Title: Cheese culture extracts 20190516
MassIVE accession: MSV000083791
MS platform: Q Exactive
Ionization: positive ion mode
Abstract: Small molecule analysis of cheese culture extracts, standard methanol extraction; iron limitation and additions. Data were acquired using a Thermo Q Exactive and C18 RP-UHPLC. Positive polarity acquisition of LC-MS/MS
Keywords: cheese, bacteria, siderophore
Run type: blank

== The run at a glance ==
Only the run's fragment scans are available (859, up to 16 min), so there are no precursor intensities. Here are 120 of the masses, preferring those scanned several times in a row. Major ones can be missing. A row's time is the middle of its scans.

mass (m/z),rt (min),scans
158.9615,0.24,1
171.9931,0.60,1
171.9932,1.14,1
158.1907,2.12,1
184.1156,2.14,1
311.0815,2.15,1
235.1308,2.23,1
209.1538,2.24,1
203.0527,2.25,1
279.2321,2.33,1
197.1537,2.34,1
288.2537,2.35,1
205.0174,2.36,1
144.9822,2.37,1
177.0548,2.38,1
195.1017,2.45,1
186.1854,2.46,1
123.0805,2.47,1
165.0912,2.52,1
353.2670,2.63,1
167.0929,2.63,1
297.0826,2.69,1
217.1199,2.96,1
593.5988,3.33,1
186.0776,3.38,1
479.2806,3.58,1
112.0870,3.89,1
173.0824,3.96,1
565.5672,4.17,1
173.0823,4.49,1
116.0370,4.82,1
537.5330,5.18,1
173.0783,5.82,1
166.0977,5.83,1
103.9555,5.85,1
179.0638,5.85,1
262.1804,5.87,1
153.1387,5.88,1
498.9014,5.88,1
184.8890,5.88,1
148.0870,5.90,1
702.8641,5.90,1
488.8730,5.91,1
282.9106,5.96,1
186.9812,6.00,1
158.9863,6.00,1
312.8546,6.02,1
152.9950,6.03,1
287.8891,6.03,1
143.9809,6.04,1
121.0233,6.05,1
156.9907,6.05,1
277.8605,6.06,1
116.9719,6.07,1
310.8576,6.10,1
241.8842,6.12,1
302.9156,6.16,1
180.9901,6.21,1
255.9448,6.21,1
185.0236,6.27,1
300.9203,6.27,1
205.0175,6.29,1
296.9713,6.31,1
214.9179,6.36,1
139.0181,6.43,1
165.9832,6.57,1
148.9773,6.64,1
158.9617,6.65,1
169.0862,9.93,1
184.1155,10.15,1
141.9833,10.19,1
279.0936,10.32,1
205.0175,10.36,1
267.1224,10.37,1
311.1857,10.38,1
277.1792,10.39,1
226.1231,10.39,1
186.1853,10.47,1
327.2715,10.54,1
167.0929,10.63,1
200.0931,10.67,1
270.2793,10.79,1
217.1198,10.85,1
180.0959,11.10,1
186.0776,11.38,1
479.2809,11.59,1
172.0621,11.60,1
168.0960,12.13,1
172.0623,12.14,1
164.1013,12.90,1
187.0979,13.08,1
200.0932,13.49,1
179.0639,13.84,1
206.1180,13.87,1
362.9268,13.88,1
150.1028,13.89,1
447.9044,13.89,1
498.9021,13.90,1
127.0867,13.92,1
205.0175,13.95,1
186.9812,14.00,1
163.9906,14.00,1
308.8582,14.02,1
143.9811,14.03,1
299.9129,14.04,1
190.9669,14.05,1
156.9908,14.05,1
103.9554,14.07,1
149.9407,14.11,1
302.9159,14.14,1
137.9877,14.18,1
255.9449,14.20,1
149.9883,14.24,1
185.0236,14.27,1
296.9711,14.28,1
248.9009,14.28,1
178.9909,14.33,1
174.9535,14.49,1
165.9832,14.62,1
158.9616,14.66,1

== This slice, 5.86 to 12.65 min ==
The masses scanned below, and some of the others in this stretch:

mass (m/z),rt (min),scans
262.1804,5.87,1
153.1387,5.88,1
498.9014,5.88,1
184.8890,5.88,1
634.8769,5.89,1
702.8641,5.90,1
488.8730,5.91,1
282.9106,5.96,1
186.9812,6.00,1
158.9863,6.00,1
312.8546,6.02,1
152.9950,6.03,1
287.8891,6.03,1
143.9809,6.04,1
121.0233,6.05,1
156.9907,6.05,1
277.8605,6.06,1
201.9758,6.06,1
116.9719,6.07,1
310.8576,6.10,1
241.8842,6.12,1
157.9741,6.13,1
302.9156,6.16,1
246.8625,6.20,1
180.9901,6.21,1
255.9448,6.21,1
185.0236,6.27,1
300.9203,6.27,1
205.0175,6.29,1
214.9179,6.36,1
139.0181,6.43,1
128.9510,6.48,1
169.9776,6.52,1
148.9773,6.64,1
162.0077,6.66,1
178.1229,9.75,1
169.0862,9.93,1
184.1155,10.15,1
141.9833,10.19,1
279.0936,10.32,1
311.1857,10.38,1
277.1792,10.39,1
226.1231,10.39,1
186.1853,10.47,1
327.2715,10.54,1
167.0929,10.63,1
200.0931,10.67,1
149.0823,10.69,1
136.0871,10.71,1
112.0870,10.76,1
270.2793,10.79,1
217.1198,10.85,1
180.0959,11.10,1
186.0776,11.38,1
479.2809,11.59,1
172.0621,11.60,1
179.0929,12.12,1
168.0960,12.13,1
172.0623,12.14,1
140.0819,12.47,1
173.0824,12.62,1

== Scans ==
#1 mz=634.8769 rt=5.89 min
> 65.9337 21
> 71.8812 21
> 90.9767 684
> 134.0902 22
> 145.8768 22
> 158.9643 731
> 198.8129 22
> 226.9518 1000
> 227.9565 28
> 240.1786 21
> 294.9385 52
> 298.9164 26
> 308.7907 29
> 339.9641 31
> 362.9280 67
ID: Likely salt cluster ion. Confidence 0.80.

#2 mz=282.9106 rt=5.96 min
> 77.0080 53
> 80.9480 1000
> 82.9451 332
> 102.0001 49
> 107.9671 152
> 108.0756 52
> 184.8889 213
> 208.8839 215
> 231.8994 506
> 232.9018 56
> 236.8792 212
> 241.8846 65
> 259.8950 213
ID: Likely inorganic or metal-containing ion. Confidence 0.65.

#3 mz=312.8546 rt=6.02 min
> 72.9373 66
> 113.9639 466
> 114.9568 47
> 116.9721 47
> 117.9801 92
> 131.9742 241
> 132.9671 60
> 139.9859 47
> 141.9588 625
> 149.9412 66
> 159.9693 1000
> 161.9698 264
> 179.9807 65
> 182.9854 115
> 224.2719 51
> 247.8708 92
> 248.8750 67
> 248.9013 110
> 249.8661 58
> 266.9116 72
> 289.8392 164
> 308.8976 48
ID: Likely inorganic or metal-containing ion. Confidence 0.80.

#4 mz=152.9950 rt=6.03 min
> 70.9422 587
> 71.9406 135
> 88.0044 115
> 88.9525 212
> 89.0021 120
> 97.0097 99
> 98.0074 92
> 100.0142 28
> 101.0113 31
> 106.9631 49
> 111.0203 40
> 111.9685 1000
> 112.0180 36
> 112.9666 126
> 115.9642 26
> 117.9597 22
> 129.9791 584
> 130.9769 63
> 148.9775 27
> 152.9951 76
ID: Likely inorganic or metal-containing ion. Confidence 0.80.

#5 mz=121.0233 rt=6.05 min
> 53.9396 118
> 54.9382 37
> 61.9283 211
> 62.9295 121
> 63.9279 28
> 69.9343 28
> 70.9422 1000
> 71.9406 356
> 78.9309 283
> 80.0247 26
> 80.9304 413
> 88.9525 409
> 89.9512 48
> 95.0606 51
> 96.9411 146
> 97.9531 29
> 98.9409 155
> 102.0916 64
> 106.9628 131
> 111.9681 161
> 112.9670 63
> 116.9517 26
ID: Likely inorganic or metal-containing ion. Confidence 0.80.

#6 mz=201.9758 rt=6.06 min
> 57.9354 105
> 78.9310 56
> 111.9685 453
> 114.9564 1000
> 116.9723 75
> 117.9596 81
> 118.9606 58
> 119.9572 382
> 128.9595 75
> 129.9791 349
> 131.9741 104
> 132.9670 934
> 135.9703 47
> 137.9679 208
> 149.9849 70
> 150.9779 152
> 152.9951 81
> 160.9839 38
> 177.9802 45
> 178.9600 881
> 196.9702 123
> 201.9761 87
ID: Likely inorganic or metal-containing ion. Confidence 0.80.

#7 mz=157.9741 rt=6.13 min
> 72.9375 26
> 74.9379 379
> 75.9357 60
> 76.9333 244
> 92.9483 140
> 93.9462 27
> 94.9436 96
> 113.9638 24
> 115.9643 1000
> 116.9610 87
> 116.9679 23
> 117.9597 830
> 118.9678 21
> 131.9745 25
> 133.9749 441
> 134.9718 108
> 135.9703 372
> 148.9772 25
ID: Likely inorganic or metal-containing ion. Confidence 0.80.

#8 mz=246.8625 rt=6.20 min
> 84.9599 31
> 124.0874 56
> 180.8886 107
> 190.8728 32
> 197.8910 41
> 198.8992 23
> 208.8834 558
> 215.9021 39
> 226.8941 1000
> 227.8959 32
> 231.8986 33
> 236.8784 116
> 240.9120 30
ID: Likely inorganic or metal-containing ion. Confidence 0.80.

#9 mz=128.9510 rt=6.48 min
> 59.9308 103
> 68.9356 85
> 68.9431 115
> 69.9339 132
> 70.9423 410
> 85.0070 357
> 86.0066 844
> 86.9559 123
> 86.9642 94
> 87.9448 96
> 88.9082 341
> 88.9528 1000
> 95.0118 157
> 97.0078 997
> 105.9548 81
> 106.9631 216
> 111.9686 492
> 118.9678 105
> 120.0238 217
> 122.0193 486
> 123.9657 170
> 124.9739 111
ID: Likely inorganic or metal-containing ion. Confidence 0.80.

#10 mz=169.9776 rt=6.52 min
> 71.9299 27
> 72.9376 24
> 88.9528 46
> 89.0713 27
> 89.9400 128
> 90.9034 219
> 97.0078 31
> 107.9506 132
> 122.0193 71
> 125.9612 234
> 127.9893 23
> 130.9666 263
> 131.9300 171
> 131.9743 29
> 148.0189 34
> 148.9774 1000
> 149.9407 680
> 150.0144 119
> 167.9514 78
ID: Likely inorganic or metal-containing ion. Confidence 0.80.

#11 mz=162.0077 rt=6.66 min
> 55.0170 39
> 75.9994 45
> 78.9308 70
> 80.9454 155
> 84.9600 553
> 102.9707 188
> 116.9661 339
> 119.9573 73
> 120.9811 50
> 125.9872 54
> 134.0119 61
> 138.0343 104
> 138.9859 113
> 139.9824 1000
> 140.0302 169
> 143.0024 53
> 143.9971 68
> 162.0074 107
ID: Likely inorganic or metal-containing ion. Confidence 0.80.

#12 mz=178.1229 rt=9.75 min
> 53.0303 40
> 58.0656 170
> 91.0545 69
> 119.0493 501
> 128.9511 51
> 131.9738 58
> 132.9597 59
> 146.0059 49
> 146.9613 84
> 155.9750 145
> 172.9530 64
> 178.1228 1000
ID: Composition C11H16NO+; not identified further. Confidence 1.00.
Chance of each structure for C11H16NO [M]+:
  (2-formylphenyl)methyl-trimethylazanium, C[N+](C)(C)Cc1ccccc1C=O (0.14)
  trimethyl(phenacyl)azanium, C[N+](C)(C)CC(=O)c1ccccc1 (0.14)
  (3-formylphenyl)methyl-trimethylazanium, C[N+](C)(C)Cc1cccc(C=O)c1 (0.11)
  (4-formylphenyl)methyl-trimethylazanium, C[N+](C)(C)Cc1ccc(C=O)cc1 (0.07)
  something else (0.54)
Peak formulas, by exact mass:
  m/z 178.1228 C11H16NO+ (precursor)
  m/z 119.0493 C8H7O+ (C3H9N lost)
  m/z 91.0545 C7H7+ (C4H9NO lost)
  m/z 58.0656 C3H8N+

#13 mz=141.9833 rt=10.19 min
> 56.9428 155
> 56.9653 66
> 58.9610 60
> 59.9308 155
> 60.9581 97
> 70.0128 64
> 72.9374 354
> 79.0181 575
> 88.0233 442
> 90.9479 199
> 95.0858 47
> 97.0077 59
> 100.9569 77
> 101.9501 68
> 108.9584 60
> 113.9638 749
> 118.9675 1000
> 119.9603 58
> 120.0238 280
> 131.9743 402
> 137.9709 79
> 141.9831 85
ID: Likely inorganic or metal-containing ion. Confidence 0.80.

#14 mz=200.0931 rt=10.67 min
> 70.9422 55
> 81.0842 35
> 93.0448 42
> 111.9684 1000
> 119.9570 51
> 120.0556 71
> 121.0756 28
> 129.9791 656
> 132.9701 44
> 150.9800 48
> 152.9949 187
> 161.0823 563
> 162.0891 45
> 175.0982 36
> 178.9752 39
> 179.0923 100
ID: Best ion formula, uncertain: C10H10N5+. Another ion of the same compound would help confirm this. Much of the strong signal is not assigned to this ion.

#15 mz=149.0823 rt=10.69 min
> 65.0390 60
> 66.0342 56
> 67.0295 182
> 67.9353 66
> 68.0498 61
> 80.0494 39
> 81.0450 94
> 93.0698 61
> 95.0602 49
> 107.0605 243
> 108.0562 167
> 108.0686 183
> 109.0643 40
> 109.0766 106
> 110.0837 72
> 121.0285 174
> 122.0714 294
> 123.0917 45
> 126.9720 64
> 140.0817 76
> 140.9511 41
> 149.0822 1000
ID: Composition C7H9N4+; not identified further. Confidence 1.00.
Peak formulas, by exact mass:
  m/z 149.0822 C7H9N4+ (precursor)
  m/z 122.0714 C6H8N3+ (HCN lost)
  m/z 109.0766 C6H9N2+ (CN2 lost)
  m/z 109.0643 C5H7N3+•
  m/z 108.0686 C6H8N2+•
  m/z 108.0562 C5H6N3+ (C2H3N lost)
  m/z 107.0605 C6H7N2+ (CH2N2 lost)
  m/z 95.0602 C5H7N2+ (C2H2N2 lost)
  m/z 81.0450 C4H5N2+ (C3H4N2 lost)
  m/z 80.0494 C5H6N+ (C2H3N3 lost)
  m/z 68.0498 C4H6N+ (C3H3N3 lost)
  m/z 67.0295 C3H3N2+ (C4H6N2 lost)
  m/z 66.0342 C4H4N+ (C3H5N3 lost)
  m/z 65.0390 C5H5+ (C2H4N4 lost)

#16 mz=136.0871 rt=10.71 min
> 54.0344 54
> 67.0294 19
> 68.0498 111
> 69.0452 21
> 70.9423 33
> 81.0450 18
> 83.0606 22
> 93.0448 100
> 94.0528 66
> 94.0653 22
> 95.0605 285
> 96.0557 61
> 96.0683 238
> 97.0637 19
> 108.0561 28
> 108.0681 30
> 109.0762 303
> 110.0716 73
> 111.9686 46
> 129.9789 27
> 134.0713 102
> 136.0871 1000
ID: Composition C7H10N3+; not identified further. Confidence 0.94.
Peak formulas, by exact mass:
  m/z 136.0871 C7H10N3+ (precursor)
  m/z 110.0716 C5H8N3+ (C2H2 lost)
  m/z 109.0762 C6H9N2+ (HCN lost)
  m/z 108.0561 C5H6N3+ (C2H4 lost)
  m/z 96.0557 C4H6N3+ (C3H4 lost)
  m/z 95.0605 C5H7N2+ (C2H3N lost)
  m/z 94.0653 C6H8N+ (CH2N2 lost)
  m/z 94.0528 C5H6N2+•
  m/z 93.0448 C5H5N2+ (C2H5N lost)
  m/z 83.0606 C4H7N2+ (C3H3N lost)
  m/z 81.0450 C4H5N2+ (C3H5N lost)
  m/z 69.0452 C3H5N2+ (C4H5N lost)
  m/z 68.0498 C4H6N+ (C3H4N2 lost)
  m/z 67.0294 C3H3N2+ (C4H7N lost)
  m/z 54.0344 C3H4N+ (C4H6N2 lost)

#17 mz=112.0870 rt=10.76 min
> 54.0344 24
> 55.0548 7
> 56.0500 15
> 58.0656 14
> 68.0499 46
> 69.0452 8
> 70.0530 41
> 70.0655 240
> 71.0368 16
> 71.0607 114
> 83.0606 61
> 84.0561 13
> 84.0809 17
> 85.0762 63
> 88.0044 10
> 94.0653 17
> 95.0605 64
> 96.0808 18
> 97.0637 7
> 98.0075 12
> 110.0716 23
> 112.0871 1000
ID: Composition C5H10N3+; not identified further. Confidence 1.00.
Peak formulas, by exact mass:
  m/z 112.0871 C5H10N3+ (precursor)
  m/z 95.0605 C5H7N2+ (NH3 lost)
  m/z 85.0762 C4H9N2+ (HCN lost)
  m/z 84.0561 C3H6N3+ (C2H4 lost)
  m/z 83.0606 C4H7N2+ (CH3N lost)
  m/z 71.0607 C3H7N2+ (C2H3N lost)
  m/z 70.0655 C4H8N+ (CH2N2 lost)
  m/z 68.0499 C4H6N+ (CH4N2 lost)
  m/z 58.0656 C3H8N+ (C2H2N2 lost)
  m/z 56.0500 C3H6N+ (C2H4N2 lost)
  m/z 54.0344 C3H4N+ (C2H6N2 lost)

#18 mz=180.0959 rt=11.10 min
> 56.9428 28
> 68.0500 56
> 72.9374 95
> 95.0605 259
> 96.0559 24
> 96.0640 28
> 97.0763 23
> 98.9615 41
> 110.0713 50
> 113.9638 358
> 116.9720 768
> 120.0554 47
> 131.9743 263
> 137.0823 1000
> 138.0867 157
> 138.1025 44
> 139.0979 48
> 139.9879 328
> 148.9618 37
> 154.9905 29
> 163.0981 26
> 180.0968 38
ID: Unassigned.

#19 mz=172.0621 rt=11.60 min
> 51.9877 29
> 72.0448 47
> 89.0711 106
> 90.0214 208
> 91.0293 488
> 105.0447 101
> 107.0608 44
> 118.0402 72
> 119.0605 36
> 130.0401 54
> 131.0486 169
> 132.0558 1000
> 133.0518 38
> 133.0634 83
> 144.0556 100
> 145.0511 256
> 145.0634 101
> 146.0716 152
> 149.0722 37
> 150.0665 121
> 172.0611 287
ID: Formula candidates: C8H6N5+ 0.90. The first would be C8H5N5 as [M+H]+. Under C8H6N5+: assigned product ions: 145.0511 C7H5N4+, 132.0558 C7H6N3+, 130.0401 C7H4N3+, 118.0402 C6H4N3+, 105.0447 C6H5N2+, 91.0293 C5H3N2+. Losses from the precursor: HCN to 145.0511.

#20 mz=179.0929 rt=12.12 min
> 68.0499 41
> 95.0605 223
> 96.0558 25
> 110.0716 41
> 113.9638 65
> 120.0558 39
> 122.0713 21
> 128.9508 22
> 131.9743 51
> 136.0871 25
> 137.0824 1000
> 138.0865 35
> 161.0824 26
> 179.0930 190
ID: Likely formula C8H10N4O ([M+H]+, ion C8H11N4O+). Confidence 0.90.
Peak formulas, by exact mass:
  m/z 179.0930 C8H11N4O+ (precursor)
  m/z 137.0824 C6H9N4+ (C2H2O lost)
  m/z 110.0716 C5H8N3+ (C3H3NO lost)
  m/z 95.0605 C5H7N2+ (C3H4N2O lost)
  m/z 68.0499 C4H6N+

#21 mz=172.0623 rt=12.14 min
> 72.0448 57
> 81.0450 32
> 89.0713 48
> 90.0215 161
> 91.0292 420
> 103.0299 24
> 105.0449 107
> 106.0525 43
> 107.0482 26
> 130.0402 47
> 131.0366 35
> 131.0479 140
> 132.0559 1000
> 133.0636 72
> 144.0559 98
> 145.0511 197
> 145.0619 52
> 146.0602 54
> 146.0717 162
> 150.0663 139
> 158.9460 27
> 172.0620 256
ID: Formula candidates: C8H6N5+ 0.76. The first would be C8H5N5 as [M+H]+. Under C8H6N5+: fragment formulas: 145.0511 C7H5N4+, 132.0559 C7H6N3+, 130.0402 C7H4N3+, 105.0449 C6H5N2+, 91.0292 C5H3N2+. Losses from the precursor: HCN to 145.0511.

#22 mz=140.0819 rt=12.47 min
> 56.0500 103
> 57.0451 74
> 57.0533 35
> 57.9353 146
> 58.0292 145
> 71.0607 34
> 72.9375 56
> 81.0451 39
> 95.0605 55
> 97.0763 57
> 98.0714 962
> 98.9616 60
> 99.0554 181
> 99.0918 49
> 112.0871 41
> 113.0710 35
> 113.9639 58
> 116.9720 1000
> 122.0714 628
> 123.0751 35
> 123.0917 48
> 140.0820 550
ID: Likely formula C6H9N3O ([M+H]+, ion C6H10N3O+). Confidence 0.84.
Peak formulas, by exact mass:
  m/z 140.0820 C6H10N3O+ (precursor)
  m/z 122.0714 C6H8N3+ (H2O lost)
  m/z 112.0871 C5H10N3+ (CO lost)
  m/z 99.0554 C4H7N2O+ (C2H3N lost)
  m/z 98.0714 C4H8N3+ (C2H2O lost)
  m/z 97.0763 C5H9N2+ (HNCO lost)
  m/z 95.0605 C5H7N2+ (CH3NO lost)
  m/z 58.0292 C2H4NO+ (C4H6N2 lost)
  m/z 57.0451 C2H5N2+ (C4H5NO lost)
  m/z 56.0500 C3H6N+ (C3H4N2O lost)

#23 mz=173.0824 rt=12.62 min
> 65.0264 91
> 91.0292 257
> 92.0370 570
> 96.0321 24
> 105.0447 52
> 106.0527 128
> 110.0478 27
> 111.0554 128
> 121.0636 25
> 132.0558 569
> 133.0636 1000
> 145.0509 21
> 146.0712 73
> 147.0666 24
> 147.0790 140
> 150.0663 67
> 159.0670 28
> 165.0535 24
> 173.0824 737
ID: Best ion formula, uncertain: C9H9N4+. This spectrum alone may not be enough to confirm it. Confidence 0.84.
Peak formulas, by exact mass:
  m/z 173.0824 C9H9N4+ (precursor)
  m/z 147.0790 C8H9N3+•
  m/z 146.0712 C8H8N3+ (HCN lost)
  m/z 133.0636 C7H7N3+•
  m/z 132.0558 C7H6N3+ (C2H3N lost)
  m/z 106.0527 C6H6N2+•
  m/z 105.0447 C6H5N2+ (C3H4N2 lost)
  m/z 92.0370 C5H4N2+•
  m/z 91.0292 C5H3N2+ (C4H6N2 lost)

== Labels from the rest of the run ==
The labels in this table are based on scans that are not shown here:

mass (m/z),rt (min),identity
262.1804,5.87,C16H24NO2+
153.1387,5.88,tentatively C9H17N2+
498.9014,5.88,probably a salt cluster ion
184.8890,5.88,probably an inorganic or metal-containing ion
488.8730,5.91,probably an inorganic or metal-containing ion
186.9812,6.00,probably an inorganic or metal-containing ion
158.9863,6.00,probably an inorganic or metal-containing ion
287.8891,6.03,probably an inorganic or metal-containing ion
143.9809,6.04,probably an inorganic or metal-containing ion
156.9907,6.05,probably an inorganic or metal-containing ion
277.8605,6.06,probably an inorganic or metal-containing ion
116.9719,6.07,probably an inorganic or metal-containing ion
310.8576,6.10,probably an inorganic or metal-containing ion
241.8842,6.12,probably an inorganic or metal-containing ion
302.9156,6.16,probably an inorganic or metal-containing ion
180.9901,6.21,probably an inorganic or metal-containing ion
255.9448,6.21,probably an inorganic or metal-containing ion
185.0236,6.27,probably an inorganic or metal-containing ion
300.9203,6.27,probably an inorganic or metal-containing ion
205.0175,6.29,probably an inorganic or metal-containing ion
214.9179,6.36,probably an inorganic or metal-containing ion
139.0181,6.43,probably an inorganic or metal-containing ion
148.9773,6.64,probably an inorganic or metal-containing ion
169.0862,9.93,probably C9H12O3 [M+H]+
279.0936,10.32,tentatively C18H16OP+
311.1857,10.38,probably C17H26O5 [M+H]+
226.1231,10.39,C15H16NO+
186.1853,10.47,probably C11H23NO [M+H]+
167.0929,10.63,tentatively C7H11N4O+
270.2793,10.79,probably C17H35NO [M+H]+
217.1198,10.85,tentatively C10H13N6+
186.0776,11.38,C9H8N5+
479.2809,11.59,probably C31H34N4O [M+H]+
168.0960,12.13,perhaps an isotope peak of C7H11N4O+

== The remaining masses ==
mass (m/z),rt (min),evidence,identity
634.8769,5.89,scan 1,probably a salt cluster ion
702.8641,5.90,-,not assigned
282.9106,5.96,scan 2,probably an inorganic or metal-containing ion
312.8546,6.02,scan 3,probably an inorganic or metal-containing ion
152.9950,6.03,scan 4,probably an inorganic or metal-containing ion
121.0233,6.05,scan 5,probably an inorganic or metal-containing ion
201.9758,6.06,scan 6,probably an inorganic or metal-containing ion
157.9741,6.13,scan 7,probably an inorganic or metal-containing ion
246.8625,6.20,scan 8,probably an inorganic or metal-containing ion
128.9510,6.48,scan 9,probably an inorganic or metal-containing ion
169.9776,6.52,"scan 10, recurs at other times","probably an inorganic or metal-containing ion (perhaps background, or a peak's tail)"
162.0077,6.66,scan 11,probably an inorganic or metal-containing ion
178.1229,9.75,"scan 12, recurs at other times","C11H16NO+ (perhaps background, or a peak's tail)"
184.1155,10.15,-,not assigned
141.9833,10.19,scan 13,probably an inorganic or metal-containing ion
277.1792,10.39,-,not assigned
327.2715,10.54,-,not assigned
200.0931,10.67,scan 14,tentatively C10H10N5+ (the spectrum may be mixed)
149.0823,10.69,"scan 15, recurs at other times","C7H9N4+ (perhaps background, or a peak's tail)"
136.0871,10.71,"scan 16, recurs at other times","C7H10N3+ (perhaps background, or a peak's tail)"
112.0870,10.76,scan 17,C5H10N3+
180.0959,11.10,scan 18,not assigned
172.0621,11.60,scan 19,not assigned
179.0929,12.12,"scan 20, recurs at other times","probably C8H10N4O [M+H]+ (perhaps background, or a peak's tail)"
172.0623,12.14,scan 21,not assigned
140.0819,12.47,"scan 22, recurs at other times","probably C6H9N3O [M+H]+ (perhaps background, or a peak's tail)"
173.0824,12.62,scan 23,tentatively C9H9N4+